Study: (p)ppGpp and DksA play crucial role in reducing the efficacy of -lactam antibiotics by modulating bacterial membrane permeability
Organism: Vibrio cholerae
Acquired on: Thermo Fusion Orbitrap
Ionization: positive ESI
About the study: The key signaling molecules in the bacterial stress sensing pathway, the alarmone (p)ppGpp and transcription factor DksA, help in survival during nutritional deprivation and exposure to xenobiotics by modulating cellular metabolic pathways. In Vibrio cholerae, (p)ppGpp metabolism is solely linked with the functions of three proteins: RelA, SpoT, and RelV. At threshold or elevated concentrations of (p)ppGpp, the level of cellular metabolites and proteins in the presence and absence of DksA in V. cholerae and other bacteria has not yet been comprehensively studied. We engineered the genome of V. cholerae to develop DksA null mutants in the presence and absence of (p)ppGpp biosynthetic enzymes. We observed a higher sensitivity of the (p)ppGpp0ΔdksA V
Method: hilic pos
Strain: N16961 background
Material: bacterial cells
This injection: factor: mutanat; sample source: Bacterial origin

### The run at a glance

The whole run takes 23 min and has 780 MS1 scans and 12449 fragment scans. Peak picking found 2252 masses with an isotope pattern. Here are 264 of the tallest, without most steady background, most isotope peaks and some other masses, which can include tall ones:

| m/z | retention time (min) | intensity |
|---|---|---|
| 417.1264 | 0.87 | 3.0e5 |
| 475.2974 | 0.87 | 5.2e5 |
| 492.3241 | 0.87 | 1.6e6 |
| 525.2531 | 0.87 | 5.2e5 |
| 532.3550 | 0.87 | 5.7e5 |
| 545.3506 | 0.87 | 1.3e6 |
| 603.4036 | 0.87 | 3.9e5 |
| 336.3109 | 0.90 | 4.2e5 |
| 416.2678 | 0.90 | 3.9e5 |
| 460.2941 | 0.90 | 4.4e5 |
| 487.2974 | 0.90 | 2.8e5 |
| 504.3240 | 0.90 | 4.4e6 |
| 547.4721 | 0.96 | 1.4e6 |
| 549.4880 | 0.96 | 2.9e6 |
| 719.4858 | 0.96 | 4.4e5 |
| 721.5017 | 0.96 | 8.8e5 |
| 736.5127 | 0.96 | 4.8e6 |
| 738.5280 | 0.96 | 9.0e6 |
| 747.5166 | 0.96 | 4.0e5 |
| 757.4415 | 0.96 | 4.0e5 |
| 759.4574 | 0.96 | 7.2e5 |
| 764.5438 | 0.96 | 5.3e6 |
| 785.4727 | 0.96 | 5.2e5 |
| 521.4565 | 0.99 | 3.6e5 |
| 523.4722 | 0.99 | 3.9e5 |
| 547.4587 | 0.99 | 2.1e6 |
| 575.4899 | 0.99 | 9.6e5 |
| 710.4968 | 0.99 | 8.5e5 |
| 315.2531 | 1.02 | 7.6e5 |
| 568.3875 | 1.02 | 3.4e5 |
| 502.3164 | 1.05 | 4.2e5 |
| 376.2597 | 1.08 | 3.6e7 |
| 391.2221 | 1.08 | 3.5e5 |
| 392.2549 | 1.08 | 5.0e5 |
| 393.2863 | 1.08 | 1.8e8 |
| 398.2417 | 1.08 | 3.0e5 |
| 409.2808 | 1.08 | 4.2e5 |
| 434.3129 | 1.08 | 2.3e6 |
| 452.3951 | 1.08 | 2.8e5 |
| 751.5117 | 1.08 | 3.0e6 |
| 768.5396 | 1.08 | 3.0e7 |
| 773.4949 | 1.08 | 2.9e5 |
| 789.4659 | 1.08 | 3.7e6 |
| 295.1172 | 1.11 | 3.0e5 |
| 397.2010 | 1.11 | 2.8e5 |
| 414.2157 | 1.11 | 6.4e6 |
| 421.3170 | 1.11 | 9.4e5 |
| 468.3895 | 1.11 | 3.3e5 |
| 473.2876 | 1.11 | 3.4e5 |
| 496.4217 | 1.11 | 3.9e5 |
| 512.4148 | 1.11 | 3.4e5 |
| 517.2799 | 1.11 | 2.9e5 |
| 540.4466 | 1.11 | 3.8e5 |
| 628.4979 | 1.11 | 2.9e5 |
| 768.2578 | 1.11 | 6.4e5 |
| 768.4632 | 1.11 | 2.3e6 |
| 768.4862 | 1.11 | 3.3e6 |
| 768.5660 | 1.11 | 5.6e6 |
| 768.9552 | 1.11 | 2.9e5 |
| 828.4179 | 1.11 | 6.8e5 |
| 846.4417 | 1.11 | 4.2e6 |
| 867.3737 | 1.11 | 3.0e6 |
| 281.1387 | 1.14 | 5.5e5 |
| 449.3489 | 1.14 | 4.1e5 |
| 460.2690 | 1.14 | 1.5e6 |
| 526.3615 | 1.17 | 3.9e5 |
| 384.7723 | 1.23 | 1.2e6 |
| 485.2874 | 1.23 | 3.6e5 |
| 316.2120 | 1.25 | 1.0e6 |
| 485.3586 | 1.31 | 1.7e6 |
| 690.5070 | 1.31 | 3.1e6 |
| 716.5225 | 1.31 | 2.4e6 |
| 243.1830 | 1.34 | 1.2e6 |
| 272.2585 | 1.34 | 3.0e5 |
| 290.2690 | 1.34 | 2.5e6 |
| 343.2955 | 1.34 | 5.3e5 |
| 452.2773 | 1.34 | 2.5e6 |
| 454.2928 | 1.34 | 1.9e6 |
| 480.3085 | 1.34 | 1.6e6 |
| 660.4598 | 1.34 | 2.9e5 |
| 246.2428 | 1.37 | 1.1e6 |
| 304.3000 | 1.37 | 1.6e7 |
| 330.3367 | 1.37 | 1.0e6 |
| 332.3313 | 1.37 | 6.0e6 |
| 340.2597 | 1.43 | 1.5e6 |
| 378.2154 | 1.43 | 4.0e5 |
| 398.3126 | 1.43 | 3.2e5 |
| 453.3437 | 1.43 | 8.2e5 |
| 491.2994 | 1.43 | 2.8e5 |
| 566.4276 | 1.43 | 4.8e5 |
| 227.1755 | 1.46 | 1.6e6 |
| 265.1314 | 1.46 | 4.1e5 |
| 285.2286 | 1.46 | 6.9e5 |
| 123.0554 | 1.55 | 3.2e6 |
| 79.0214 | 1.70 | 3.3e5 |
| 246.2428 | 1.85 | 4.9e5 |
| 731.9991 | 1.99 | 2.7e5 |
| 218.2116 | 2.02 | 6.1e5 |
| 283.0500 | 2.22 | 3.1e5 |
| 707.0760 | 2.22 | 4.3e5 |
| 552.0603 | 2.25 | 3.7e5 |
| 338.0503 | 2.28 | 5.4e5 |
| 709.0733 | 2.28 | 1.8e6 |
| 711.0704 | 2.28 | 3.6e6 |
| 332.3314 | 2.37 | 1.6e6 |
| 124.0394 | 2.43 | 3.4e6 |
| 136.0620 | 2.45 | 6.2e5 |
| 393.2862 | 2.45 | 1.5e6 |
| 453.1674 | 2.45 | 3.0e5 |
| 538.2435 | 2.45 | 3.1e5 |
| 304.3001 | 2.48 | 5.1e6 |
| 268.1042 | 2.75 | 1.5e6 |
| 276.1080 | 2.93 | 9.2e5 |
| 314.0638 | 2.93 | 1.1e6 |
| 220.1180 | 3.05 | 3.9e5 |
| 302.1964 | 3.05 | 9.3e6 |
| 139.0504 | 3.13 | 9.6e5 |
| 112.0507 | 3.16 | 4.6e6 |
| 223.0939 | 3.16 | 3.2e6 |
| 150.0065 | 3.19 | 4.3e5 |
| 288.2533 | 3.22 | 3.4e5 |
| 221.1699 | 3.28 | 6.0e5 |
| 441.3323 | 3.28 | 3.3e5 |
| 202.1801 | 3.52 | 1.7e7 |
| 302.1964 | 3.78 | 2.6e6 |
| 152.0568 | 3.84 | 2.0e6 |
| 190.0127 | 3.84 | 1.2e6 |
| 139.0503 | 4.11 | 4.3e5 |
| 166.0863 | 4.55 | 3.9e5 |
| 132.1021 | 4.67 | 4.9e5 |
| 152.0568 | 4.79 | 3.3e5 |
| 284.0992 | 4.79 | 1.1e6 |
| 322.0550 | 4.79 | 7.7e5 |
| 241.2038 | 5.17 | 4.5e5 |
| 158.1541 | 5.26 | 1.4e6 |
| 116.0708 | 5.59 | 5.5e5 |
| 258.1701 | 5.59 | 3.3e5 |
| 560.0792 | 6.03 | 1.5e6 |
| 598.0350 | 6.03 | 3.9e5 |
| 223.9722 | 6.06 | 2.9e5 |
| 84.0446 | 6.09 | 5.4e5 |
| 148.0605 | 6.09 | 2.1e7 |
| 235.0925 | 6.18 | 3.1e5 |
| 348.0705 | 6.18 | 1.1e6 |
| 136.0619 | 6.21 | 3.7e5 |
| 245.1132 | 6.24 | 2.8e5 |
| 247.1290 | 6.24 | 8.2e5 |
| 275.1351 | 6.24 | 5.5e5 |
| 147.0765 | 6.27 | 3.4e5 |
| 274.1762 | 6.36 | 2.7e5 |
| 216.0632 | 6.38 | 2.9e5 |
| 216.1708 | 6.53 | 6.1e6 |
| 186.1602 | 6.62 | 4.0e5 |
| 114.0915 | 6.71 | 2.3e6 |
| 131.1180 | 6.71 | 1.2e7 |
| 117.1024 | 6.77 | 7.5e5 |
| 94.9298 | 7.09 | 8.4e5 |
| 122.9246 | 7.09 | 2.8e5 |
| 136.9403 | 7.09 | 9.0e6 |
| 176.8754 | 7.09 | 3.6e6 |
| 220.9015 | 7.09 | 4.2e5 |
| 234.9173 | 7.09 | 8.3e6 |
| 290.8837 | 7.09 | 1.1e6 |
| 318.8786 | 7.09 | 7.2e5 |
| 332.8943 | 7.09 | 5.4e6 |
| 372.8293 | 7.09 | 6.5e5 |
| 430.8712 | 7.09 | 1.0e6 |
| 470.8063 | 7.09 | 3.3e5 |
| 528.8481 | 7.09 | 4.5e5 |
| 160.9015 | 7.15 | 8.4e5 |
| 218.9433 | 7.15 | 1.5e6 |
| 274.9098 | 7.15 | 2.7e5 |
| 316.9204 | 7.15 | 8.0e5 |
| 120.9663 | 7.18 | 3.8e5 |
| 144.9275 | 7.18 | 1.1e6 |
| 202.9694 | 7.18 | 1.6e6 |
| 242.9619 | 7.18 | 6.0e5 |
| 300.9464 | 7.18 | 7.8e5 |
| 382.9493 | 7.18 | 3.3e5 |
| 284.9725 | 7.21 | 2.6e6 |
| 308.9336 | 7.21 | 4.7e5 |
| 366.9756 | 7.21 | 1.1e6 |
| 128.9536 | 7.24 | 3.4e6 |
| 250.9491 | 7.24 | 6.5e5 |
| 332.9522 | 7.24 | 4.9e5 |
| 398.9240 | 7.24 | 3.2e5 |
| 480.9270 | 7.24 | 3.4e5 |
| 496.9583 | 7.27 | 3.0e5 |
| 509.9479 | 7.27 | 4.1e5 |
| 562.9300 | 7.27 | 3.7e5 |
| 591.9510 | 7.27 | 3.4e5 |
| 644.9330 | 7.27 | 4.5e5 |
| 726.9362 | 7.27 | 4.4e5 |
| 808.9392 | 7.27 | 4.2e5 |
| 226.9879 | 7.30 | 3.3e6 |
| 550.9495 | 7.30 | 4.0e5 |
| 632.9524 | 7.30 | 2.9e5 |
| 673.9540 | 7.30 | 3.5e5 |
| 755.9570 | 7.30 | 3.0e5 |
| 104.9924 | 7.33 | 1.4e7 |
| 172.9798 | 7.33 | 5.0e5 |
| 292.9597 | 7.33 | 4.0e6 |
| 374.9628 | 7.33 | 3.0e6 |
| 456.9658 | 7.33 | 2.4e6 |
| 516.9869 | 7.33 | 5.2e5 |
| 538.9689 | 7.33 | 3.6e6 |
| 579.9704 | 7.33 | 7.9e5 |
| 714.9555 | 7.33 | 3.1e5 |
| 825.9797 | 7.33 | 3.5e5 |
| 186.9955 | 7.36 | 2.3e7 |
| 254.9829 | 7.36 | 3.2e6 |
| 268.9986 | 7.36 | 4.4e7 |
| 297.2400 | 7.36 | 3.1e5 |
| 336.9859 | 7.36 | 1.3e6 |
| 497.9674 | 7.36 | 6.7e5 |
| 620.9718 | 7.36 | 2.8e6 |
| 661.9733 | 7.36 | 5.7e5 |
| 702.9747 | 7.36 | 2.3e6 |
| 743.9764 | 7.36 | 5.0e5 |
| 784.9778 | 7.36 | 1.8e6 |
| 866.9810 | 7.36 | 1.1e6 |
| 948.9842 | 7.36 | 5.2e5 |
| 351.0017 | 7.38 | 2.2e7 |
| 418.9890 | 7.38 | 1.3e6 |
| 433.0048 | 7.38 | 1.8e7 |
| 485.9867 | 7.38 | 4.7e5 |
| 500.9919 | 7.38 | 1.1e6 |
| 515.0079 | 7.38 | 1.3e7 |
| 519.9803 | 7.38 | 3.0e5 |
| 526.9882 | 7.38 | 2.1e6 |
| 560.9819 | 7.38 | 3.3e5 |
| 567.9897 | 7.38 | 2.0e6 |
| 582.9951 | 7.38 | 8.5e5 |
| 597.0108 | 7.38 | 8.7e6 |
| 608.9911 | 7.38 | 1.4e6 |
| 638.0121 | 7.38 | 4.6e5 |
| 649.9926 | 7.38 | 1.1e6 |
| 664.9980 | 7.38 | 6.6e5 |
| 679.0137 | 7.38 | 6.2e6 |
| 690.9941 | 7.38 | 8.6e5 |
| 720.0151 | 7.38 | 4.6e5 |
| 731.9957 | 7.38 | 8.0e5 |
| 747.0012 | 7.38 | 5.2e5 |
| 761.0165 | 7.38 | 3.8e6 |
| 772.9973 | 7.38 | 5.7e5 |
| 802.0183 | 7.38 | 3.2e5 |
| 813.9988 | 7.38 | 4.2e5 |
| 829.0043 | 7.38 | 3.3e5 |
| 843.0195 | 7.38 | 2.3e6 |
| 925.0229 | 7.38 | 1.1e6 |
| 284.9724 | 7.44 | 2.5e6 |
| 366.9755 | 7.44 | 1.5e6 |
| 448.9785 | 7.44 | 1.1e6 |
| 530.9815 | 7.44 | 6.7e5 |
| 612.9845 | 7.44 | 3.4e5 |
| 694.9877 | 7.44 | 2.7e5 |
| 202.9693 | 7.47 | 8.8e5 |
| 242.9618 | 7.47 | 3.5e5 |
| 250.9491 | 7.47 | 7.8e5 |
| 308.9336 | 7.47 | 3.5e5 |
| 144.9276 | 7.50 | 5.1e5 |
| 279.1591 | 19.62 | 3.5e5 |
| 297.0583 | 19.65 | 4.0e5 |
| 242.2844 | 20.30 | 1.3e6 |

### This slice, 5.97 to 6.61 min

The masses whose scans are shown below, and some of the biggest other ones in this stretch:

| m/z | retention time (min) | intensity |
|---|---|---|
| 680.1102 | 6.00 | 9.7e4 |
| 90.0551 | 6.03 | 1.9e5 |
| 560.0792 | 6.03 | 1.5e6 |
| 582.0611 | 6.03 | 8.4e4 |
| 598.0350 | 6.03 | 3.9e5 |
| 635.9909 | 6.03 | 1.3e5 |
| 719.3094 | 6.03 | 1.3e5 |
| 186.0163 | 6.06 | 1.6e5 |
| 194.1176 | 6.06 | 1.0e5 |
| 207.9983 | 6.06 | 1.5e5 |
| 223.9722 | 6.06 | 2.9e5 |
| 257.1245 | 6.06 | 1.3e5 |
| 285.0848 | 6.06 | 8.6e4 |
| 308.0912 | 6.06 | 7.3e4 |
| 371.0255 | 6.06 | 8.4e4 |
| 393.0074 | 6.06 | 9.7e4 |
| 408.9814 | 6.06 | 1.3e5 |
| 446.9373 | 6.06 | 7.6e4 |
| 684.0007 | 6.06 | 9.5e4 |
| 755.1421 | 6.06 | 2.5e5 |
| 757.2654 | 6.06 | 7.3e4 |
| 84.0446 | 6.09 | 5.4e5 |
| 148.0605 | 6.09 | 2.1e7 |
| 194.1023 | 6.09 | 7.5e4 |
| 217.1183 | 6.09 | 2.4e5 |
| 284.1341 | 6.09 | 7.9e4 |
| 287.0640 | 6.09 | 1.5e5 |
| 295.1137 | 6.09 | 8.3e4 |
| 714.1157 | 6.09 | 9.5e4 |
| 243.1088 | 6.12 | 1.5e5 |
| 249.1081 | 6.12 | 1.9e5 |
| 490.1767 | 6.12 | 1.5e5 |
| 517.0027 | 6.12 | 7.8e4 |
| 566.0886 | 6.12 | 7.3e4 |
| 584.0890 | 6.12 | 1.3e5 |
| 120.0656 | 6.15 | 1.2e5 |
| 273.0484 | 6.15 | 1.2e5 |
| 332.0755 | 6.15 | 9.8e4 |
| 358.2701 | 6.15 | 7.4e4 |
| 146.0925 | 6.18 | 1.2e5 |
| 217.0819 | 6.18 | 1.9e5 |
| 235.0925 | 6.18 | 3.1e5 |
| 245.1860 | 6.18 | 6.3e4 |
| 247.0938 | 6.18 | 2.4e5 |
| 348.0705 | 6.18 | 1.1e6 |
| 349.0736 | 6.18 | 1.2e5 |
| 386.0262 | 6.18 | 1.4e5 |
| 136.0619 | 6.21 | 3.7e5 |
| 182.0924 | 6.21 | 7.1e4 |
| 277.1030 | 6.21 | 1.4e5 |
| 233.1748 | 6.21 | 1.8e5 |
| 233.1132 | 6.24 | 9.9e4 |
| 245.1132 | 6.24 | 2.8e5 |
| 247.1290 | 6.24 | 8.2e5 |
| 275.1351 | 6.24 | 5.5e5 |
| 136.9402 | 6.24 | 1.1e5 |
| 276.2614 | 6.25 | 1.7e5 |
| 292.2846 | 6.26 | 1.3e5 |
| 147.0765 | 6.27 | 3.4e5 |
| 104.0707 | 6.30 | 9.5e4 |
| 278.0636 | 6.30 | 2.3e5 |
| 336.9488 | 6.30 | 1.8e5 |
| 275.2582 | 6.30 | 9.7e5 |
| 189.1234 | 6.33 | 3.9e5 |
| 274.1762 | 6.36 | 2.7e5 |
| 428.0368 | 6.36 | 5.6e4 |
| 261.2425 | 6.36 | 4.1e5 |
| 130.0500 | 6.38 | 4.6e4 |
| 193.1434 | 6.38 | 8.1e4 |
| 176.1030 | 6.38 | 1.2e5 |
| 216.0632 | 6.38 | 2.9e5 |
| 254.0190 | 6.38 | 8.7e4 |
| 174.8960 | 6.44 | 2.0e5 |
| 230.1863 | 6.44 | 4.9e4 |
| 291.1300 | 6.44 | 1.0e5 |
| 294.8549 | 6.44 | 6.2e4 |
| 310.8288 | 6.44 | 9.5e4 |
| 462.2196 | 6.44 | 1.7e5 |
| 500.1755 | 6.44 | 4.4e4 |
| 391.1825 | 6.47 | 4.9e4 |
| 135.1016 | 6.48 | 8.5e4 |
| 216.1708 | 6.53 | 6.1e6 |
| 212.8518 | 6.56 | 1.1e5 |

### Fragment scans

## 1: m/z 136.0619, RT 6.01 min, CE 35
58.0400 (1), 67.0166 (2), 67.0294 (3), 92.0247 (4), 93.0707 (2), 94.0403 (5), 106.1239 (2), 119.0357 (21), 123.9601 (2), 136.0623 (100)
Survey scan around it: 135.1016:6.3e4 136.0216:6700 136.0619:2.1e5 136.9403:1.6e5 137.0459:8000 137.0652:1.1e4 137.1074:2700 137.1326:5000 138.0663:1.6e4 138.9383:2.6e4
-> Composition C5H6N5+; not identified further. May be an in-source fragment.

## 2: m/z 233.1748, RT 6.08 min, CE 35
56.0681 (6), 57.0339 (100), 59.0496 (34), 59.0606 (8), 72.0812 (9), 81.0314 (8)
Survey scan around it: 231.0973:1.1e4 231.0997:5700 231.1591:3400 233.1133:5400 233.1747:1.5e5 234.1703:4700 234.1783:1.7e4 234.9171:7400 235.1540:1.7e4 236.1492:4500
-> Composition C12H25O4+; not identified further.

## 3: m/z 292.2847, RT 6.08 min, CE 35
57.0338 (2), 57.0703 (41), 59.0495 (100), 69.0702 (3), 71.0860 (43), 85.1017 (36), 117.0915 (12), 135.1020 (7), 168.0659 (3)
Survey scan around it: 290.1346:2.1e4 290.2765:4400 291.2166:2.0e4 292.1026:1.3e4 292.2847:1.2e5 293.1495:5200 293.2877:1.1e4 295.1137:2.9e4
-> Assigned product ions: 71.0860 C5H11+, 59.0495 C3H7O+. C16H38NO3+; most likely C16H34O3 as [M+NH4]+. No structure assigned.

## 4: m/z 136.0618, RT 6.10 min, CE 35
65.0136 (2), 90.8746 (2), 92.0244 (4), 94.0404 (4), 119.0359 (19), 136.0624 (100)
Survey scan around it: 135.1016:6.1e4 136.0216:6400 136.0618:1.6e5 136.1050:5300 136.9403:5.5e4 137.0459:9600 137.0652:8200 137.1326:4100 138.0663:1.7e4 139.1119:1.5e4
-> Composition C5H6N5+; not identified further. May be an in-source fragment.

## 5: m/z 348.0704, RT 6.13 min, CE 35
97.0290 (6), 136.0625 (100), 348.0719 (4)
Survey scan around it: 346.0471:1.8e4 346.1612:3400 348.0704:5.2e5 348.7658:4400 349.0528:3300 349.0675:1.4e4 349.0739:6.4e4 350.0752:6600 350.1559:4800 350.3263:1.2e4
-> Tentatively adenosine 5'-monophosphate, Nc1ncnc2c1ncn2C1OC(COP(=O)(O)O)C(O)C1O or a related isomer (C10H14N5O7P, [M+H]+).
Chance of each structure: adenosine 5'-monophosphate, Nc1ncnc2c1ncn2C1OC(COP(=O)(O)O)C(O)C1O as [M+H]+: 43%; 2'-Adenylic acid, Nc1ncnc2c1ncn2C1OC(CO)C(O)C1OP(=O)(O)O as [M+H]+: 10%; 3'-AMP, Nc1ncnc2c1ncn2C1OC(CO)C(OP(=O)(O)O)C1O as [M+H]+: 4%; Alpha-adenosine monophosphate, Nc1ncnc2ncn(C3OC(COP(=O)(O)O)C(O)C3O)c12 as [M+H]+: 3%; Nc1ncnc2c1ncn2C1OC(CO)C(O[P+](O)(O)O)C1O as [M]+: 3%; none of these: 37%

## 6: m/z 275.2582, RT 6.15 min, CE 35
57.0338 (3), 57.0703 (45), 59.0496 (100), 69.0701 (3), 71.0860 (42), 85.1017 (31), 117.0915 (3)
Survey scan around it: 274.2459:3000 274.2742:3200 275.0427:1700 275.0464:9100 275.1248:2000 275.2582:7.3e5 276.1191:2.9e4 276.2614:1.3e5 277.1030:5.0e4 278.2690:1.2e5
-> Fragment formulas: 71.0860 C5H11+, 59.0496 C3H7O+, 57.0703 C4H9+. C16H35O3+; most likely C16H34O3 as [M+H]+. No structure assigned.
Chance of each structure for C16H34O3 [M+H]+: 1-(1-decoxypropan-2-yloxy)propan-2-ol, CCCCCCCCCCOCC(C)OCC(C)O: 11%; CC(C)CCCC(C)CCOCC(C)OCC(C)O (in silico): 8%; none of these: 81%

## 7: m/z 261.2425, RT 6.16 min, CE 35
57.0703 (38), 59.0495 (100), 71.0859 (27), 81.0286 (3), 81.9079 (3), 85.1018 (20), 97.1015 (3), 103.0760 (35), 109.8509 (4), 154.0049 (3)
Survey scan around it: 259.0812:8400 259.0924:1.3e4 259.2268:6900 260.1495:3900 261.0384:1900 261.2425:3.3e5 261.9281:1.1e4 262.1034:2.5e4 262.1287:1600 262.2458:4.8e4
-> Assigned product ions: 103.0760 C5H11O2+, 71.0859 C5H11+, 59.0495 C3H7O+, 57.0703 C4H9+. C15H33O3+; most likely C15H32O3 as [M+H]+. No structure assigned. Class: Organooxygen compounds.
Chance of each structure for C15H32O3 [M+H]+: 1-[2-(2-methoxyethoxy)ethoxy]decane, CCCCCCCCCCOCCOCCOC: 45%; none of these: 55%

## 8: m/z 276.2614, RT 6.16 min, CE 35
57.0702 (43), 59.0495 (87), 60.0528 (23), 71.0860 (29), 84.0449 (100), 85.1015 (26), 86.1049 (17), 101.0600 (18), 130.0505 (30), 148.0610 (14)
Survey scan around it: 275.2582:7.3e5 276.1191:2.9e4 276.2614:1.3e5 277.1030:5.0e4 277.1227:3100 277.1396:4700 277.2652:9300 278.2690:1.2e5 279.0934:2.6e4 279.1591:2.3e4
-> Composition C16H35O3+; not identified further. The selected precursor is its M+1 isotope peak.

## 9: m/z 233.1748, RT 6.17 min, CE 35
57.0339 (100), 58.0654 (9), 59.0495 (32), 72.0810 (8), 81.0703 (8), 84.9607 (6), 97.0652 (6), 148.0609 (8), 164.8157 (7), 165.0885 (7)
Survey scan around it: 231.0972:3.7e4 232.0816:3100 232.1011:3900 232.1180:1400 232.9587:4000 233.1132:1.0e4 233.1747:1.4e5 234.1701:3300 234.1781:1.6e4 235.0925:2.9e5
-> Composition C12H25O4+; not identified further.
Chance of each structure: C=CCOCC(C)OCC(C)OCC(C)O as [M+H]+: 5%; Tetrapropylene glycol, CC(O)COC(C)COC(C)COC(C)CO as [M+H-H2O]+: 5%; none of these: 90%

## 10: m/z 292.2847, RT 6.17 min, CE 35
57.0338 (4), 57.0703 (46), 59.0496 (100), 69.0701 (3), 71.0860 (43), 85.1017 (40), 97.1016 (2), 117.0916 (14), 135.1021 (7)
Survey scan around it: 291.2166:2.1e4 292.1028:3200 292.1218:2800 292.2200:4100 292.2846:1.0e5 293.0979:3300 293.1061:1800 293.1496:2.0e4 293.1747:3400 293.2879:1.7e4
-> C16H38NO3+; most likely C16H34O3 as [M+NH4]+. No structure assigned.

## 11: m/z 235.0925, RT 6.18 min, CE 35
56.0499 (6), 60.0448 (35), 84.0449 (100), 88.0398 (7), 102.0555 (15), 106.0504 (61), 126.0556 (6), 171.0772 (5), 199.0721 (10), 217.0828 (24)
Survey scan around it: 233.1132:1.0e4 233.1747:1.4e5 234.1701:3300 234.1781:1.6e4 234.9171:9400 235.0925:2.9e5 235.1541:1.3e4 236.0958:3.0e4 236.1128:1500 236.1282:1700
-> Tentatively H-glu-ser-oh, NC(CCC(=O)O)C(=O)NC(CO)C(=O)O or a related isomer (C8H14N2O6, [M+H]+).

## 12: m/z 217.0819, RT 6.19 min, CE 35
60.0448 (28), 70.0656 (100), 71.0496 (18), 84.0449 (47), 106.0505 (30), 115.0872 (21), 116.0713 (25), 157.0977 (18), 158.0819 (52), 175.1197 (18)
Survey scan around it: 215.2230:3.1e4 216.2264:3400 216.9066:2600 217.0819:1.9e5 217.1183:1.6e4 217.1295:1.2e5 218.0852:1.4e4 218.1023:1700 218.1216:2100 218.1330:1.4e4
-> Assigned product ions: 158.0819 C7H12NO3+, 84.0449 C4H6NO+, 70.0656 C4H8N+. C8H13N2O5+; most likely C8H12N2O5 as [M+H]+. No structure assigned.
Chance of each structure for C8H12N2O5 [M+H]+: O=C1CCC(C(=O)NC(CO)C(=O)O)N1: 34%; none of these: 66%

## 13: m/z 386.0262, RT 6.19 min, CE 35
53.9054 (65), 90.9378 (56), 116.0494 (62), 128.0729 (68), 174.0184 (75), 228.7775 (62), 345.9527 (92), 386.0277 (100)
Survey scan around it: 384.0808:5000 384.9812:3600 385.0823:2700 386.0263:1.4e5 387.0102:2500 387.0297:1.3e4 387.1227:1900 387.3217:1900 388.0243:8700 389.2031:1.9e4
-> Comes out with scan 5, and together they fit one molecule, C10H14N5O7P, as [M+H]+ there and [M+K]+ here. That would make the ion C10H14KN5O7P+.

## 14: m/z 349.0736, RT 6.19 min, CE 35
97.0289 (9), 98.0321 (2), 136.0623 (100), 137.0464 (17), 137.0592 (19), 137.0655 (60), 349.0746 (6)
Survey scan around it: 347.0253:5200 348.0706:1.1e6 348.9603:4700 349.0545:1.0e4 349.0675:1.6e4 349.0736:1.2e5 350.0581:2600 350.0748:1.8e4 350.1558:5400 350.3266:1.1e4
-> Tentatively adenosine 5'-monophosphate, Nc1ncnc2c1ncn2C1OC(COP(=O)(O)O)C(O)C1O or a related isomer (C10H14N5O7P, [M+H]+). The selected precursor is its M+1 isotope peak.

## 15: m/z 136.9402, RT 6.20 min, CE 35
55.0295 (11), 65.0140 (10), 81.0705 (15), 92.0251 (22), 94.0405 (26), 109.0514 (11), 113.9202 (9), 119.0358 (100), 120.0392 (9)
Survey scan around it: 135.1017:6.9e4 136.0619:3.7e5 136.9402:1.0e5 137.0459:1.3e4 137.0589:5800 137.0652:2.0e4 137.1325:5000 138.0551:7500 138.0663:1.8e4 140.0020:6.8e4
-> Not annotated.

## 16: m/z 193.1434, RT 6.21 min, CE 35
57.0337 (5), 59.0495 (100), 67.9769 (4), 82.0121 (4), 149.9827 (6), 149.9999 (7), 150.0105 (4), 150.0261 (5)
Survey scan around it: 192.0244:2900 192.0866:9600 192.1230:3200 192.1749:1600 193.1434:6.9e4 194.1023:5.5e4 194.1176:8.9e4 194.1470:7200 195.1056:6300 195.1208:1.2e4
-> C9H21O4+; most likely C9H20O4 as [M+H]+. No structure assigned.
Chance of each structure for C9H20O4 [M+H]+: 2-[2-(2-hydroxypropoxy)propoxy]propan-1-ol, CC(O)COC(C)COC(C)CO: 6%; 1-[2-(2-hydroxypropoxy)propoxy]propan-2-ol, CC(O)COCC(C)OCC(C)O: 6%; none of these: 88%

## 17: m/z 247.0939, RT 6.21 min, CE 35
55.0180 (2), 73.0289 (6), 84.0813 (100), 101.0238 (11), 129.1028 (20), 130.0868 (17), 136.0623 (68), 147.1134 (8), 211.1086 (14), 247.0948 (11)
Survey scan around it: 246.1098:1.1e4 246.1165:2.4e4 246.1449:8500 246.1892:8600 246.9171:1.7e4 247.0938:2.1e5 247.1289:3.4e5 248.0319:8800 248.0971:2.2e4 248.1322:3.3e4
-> Composition C10H11N6O2+; not identified further. This scan alone may not settle the call. The spectrum may be mixed.

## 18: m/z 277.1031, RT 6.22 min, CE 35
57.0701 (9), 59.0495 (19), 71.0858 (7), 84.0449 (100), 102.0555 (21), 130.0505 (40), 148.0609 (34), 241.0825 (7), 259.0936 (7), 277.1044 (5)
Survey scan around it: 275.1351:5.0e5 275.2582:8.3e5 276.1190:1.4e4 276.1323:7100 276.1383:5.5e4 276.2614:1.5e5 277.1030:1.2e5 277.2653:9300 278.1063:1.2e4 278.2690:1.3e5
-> Likely .gamma.-Glutamyl-L-glutamic Acid, NC(CCC(=O)NC(CCC(=O)O)C(=O)O)C(=O)O (C10H16N2O7, [M+H]+).
Chance of each structure for C10H16N2O7 [M+H]+: .gamma.-Glutamyl-L-glutamic Acid, NC(CCC(=O)NC(CCC(=O)O)C(=O)O)C(=O)O: 80%; Glu-glu, NC(CCC(=O)O)C(=O)NC(CCC(=O)O)C(=O)O: 5%; none of these: 15%

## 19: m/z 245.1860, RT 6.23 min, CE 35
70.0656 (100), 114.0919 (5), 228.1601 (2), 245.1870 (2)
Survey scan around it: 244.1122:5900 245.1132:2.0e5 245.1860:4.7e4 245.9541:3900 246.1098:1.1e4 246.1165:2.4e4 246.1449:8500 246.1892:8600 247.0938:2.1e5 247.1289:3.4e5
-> Assigned product ions: 114.0919 C6H12NO+, 70.0656 C4H8N+. C12H25N2O3+; most likely C12H24N2O3 as [M+H]+. No structure assigned.

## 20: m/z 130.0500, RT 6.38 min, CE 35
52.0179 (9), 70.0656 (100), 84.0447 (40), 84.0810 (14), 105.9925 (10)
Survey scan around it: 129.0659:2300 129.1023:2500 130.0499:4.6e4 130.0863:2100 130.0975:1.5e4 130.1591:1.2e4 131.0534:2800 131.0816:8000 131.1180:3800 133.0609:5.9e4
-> Fragments: 84.0447 C4H6NO+, 52.0179 C3H2N+. Composition C5H8NO3+; not identified further.

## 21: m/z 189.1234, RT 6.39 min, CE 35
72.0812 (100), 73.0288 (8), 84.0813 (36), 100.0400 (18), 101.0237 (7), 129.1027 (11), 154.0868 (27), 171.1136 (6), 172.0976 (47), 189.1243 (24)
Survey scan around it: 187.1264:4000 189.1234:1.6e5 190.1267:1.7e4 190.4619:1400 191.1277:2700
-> Level 3: C8H16N2O3 | [M+H]+ | NCCCCNC(=O)CCC(=O)O or isomer

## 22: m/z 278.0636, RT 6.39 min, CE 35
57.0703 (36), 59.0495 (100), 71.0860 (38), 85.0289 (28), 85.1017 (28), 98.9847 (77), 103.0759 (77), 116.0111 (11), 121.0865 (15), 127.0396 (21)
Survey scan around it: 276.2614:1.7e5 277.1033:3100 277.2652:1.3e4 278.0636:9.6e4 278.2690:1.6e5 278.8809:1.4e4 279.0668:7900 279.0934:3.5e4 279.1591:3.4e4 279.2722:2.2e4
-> C6H17NO9P+; most likely C6H13O9P as [M+NH4]+. No structure assigned.
Chance of each structure for C6H13O9P [M+NH4]+: Glucose 6-phosphate, O=P(O)(O)OCC1OC(O)C(O)C(O)C1O: 45%; none of these: 55%

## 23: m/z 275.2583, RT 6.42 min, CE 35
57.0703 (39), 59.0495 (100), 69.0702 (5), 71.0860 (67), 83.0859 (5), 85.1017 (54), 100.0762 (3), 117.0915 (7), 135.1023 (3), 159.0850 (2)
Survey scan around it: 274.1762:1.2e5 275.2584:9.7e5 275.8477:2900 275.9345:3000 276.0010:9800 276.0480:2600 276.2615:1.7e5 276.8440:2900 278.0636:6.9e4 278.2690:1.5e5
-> C16H35O3+; most likely C16H34O3 as [M+H]+. No structure assigned.
Chance of each structure for C16H34O3 [M+H]+: 1-(1-decoxypropan-2-yloxy)propan-2-ol, CCCCCCCCCCOCC(C)OCC(C)O: 11%; CC(C)CCCC(C)CCOCC(C)OCC(C)O (in silico): 8%; none of these: 81%

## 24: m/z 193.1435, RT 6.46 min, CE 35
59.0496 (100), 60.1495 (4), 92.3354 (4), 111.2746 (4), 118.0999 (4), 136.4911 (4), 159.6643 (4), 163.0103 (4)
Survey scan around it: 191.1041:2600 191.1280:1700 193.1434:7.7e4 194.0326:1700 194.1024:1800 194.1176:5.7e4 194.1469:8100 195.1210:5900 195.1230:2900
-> Composition C9H21O4+; not identified further.

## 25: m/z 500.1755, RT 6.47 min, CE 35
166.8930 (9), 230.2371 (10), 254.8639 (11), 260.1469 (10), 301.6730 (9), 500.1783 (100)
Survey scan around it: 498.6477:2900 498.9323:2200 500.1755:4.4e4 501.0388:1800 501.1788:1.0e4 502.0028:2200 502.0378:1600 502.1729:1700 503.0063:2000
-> Composition C18H31KN5O9+; not identified further. Another ion of the same compound would help confirm this.

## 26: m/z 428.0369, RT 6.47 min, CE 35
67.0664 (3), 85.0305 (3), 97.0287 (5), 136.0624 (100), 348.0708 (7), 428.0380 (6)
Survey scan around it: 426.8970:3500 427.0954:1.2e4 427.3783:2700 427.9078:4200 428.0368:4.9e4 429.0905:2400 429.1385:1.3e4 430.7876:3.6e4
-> Tentatively Adenosine 5'-diphosphate, Nc1ncnc2c1ncn2C1OC(COP(=O)(O)OP(=O)(O)O)C(O)C1O (C10H15N5O10P2, [M+H]+). Class: Purine nucleotides.
Chance of each structure for C10H15N5O10P2 [M+H]+: Adenosine 5'-diphosphate, Nc1ncnc2c1ncn2C1OC(COP(=O)(O)OP(=O)(O)O)C(O)C1O: 69%; Adenosine 3',5'-diphosphate, Nc1ncnc2c1ncn2C1OC(COP(=O)(O)O)C(OP(=O)(O)O)C1O: 5%; none of these: 26%

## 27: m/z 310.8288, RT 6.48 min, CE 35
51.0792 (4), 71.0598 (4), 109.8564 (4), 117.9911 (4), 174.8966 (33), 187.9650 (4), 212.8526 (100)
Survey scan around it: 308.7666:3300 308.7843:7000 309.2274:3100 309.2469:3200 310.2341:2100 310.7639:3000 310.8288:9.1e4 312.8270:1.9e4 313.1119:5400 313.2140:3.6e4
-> Likely inorganic or metal-containing ion. This scan alone may not settle the call.

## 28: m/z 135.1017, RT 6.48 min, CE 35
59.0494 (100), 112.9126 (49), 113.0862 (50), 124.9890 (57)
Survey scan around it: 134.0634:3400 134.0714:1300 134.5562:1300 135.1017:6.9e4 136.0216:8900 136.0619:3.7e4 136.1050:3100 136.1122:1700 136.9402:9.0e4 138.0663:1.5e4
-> C6H15O3+; most likely C6H14O3 as [M+H]+. No structure assigned. Much of the strong signal is not assigned to this ion.

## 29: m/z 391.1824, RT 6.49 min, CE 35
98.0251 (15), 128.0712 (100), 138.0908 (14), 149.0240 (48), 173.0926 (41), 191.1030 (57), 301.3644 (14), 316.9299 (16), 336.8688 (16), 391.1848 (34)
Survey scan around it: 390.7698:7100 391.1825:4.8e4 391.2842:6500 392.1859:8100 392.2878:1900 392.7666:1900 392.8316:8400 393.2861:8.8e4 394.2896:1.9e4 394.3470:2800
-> Tentative composition C15H27N4O8+.
Chance of each structure for C15H26N4O8 [M+H]+: alanyl-gamma-glutamyl-meso-diaminopimelic acid, CC(N)C(=O)NC(CCC(=O)NC(CCCC(N)C(=O)O)C(=O)O)C(=O)O: 43%; CC(N)C(=O)NC(CCC(=O)O)C(=O)NC(CCCC(N)C(=O)O)C(=O)O: 6%; none of these: 51%

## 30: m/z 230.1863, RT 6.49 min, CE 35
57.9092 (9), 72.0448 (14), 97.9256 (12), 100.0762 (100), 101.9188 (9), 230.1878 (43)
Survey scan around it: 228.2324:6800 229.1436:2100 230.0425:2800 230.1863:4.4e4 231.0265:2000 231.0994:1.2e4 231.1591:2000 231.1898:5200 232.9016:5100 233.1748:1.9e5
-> Fragment formulas: 100.0762 C5H10NO+, 72.0448 C3H6NO+. Tentative composition C11H24N3O2+.

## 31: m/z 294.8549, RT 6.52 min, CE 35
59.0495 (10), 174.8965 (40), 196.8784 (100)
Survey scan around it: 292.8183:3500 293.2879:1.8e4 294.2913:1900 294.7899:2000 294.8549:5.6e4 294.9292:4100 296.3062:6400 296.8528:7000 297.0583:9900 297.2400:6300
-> Likely inorganic or metal-containing ion. This scan alone may not settle the call.

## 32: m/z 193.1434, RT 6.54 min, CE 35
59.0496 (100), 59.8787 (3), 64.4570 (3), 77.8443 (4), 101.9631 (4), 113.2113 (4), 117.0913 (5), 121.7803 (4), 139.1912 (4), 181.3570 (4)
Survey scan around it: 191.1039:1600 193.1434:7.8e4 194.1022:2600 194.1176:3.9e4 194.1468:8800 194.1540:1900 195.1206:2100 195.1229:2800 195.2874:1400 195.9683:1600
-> Composition C9H21O4+; not identified further.
Chance of each structure for C9H20O4 [M+H]+: CC(CO)OCCCOCCCO (in silico): 7%; 2-[2-(2-hydroxypropoxy)propoxy]propan-1-ol, CC(O)COC(C)COC(C)CO: 6%; 1-[2-(1-hydroxypropoxy)propoxy]propan-1-ol, CCC(O)OCC(C)OC(O)CC: 4%; 1-[2-(2-hydroxypropoxy)propoxy]propan-2-ol, CC(O)COCC(C)OCC(C)O: 3%; none of these: 80%

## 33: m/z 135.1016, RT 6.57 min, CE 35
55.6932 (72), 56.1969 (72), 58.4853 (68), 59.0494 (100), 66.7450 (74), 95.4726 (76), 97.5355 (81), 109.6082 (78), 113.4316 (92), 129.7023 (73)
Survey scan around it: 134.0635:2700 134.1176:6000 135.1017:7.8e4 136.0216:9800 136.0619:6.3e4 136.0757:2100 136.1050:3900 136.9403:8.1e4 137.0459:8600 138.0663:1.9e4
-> Composition C6H15O3+; not identified further. This scan alone may not settle the call. Much of the strong signal is not assigned to this ion.

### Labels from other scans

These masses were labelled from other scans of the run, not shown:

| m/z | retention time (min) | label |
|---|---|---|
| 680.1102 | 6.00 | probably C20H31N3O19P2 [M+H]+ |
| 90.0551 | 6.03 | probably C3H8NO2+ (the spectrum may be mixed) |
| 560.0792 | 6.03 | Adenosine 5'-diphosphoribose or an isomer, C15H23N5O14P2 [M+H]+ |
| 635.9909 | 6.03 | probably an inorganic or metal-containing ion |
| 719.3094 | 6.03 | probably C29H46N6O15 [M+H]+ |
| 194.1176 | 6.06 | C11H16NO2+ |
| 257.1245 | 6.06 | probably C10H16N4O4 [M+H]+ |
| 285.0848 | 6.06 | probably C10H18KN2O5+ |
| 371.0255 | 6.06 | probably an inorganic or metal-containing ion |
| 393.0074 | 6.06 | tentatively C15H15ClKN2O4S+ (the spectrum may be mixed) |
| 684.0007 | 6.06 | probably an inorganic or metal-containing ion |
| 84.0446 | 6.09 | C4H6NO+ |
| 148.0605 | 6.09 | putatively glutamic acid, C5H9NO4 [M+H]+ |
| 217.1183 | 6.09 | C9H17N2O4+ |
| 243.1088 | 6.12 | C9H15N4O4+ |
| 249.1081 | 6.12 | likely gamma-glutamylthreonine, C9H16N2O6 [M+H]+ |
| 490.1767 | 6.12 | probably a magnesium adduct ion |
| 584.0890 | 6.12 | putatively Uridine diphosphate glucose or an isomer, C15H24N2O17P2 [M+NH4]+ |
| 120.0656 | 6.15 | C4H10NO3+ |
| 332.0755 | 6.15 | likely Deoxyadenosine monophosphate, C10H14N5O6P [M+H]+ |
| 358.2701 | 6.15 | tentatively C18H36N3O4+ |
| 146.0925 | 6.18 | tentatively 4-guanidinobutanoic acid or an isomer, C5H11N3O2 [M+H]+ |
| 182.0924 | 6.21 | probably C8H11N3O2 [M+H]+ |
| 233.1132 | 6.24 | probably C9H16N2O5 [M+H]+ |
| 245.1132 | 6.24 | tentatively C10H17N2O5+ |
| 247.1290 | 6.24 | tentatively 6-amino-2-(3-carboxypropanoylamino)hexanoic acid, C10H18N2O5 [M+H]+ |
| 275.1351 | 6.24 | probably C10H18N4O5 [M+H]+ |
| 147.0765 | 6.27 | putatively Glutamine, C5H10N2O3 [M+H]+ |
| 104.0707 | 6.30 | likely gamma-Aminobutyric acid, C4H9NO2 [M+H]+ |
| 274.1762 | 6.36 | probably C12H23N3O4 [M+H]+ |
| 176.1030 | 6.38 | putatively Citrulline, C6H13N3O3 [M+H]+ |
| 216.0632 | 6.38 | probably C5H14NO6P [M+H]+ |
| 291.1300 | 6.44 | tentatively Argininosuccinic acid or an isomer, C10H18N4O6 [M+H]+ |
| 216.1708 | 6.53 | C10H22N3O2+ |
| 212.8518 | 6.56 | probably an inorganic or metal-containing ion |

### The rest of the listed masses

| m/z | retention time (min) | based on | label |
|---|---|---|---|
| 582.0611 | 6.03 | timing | probably [M+Na]+ of the molecule that gives 560.0792 (Adenosine 5'-diphosphoribose or an isomer) |
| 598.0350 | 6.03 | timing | probably [M+K]+ of the molecule that gives 560.0792 (Adenosine 5'-diphosphoribose or an isomer) |
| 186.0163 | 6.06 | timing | probably [M+K]+ of the molecule that gives 148.0605 (putatively glutamic acid) |
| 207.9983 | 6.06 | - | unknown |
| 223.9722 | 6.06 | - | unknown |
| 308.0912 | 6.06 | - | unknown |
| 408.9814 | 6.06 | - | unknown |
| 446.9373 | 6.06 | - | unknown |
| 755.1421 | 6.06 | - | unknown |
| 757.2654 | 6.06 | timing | probably [M+K]+ of the molecule that gives 719.3094 (C29H46N6O15) |
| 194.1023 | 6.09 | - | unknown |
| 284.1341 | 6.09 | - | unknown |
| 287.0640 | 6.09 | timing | probably [M+K]+ of the molecule that gives 249.1081 (likely gamma-glutamylthreonine) |
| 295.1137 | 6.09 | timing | probably [2M+H]+ of the molecule that gives 148.0605 (putatively glutamic acid) |
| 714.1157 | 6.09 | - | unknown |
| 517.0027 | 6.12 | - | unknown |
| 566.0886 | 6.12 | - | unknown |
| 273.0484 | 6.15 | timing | probably [M+K]+ of the molecule that gives 235.0925 (tentatively H-glu-ser-oh or an isomer) |
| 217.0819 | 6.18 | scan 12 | probably C8H12N2O5 [M+H]+ |
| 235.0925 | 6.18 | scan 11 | tentatively H-glu-ser-oh or an isomer, C8H14N2O6 [M+H]+ |
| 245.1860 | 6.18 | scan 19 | probably C12H24N2O3 [M+H]+ |
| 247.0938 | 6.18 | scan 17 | probably C10H11N6O2+ (the spectrum may be mixed) |
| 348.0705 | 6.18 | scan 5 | tentatively adenosine 5'-monophosphate or an isomer, C10H14N5O7P [M+H]+ |
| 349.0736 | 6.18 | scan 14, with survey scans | probably an isotope peak of 348.0705 |
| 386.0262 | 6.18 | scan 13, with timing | probably [M+K]+ of the molecule that gives 348.0705 (tentatively adenosine 5'-monophosphate or an isomer) |
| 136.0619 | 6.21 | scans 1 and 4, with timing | C5H6N5+, probably an in-source fragment of the molecule that gives 348.0705 (tentatively adenosine 5'-monophosphate or an isomer) |
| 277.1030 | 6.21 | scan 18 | likely .gamma.-Glutamyl-L-glutamic Acid, C10H16N2O7 [M+H]+ |
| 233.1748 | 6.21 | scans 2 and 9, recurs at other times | C12H25O4+ (perhaps background, or a peak's tail) |
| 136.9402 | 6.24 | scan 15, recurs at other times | unknown (perhaps background, or a peak's tail) |
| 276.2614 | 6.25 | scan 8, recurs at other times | perhaps an isotope peak of C16H35O3+ (perhaps background, or a peak's tail) |
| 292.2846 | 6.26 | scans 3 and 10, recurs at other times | probably C16H34O3 [M+NH4]+ (perhaps background, or a peak's tail) |
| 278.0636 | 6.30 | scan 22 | probably C6H13O9P [M+NH4]+ |
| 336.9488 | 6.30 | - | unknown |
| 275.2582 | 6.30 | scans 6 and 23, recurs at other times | probably C16H34O3 [M+H]+ (perhaps background, or a peak's tail) |
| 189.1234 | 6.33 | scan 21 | tentatively NCCCCNC(=O)CCC(=O)O or an isomer, C8H16N2O3 [M+H]+ |
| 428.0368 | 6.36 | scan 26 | tentatively Adenosine 5'-diphosphate, C10H15N5O10P2 [M+H]+ |
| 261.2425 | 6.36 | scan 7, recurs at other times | probably C15H32O3 [M+H]+ (perhaps background, or a peak's tail) |
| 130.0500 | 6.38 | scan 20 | C5H8NO3+ |
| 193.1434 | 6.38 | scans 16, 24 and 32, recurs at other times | probably C9H20O4 [M+H]+ (perhaps background, or a peak's tail) |
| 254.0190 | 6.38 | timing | probably [M+K]+ of the molecule that gives 216.0632 (C5H14NO6P) |
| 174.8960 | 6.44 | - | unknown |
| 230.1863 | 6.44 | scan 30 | tentatively C11H24N3O2+ |
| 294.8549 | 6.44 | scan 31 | probably an inorganic or metal-containing ion |
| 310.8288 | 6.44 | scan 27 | probably an inorganic or metal-containing ion |
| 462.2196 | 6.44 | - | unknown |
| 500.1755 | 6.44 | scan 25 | probably C18H31KN5O9+ |
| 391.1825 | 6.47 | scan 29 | tentatively C15H27N4O8+ |
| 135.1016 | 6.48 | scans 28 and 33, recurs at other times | probably C6H14O3 [M+H]+ (the spectrum may be mixed) (perhaps background, or a peak's tail) |

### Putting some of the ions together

- At 6.03 min, 3 masses probably come from one molecule, Adenosine 5'-diphosphoribose or an isomer (C15H23N5O14P2): 560.0792 [M+H]+, 582.0611 [M+Na]+ and 598.0350 [M+K]+.
- At 6.03 min, 2 masses probably come from one molecule, C29H46N6O15: 719.3094 [M+H]+ and 757.2654 [M+K]+.
- At 6.09 min, 3 masses probably come from one molecule, putatively glutamic acid (C5H9NO4): 148.0605 [M+H]+, 186.0163 [M+K]+ and 295.1137 [2M+H]+.
- At 6.12 min, 2 masses probably come from one molecule, likely gamma-glutamylthreonine (C9H16N2O6): 249.1081 [M+H]+ and 287.0640 [M+K]+.
- At 6.18 min, 3 masses probably come from one molecule, tentatively adenosine 5'-monophosphate or an isomer (C10H14N5O7P): 348.0705 [M+H]+, 386.0262 [M+K]+ and 136.0619 fragment.
- At 6.18 min, 2 masses probably come from one molecule, tentatively H-glu-ser-oh or an isomer (C8H14N2O6): 235.0925 [M+H]+ and 273.0484 [M+K]+.
- At 6.38 min, 2 masses probably come from one molecule, C5H14NO6P: 216.0632 [M+H]+ and 254.0190 [M+K]+.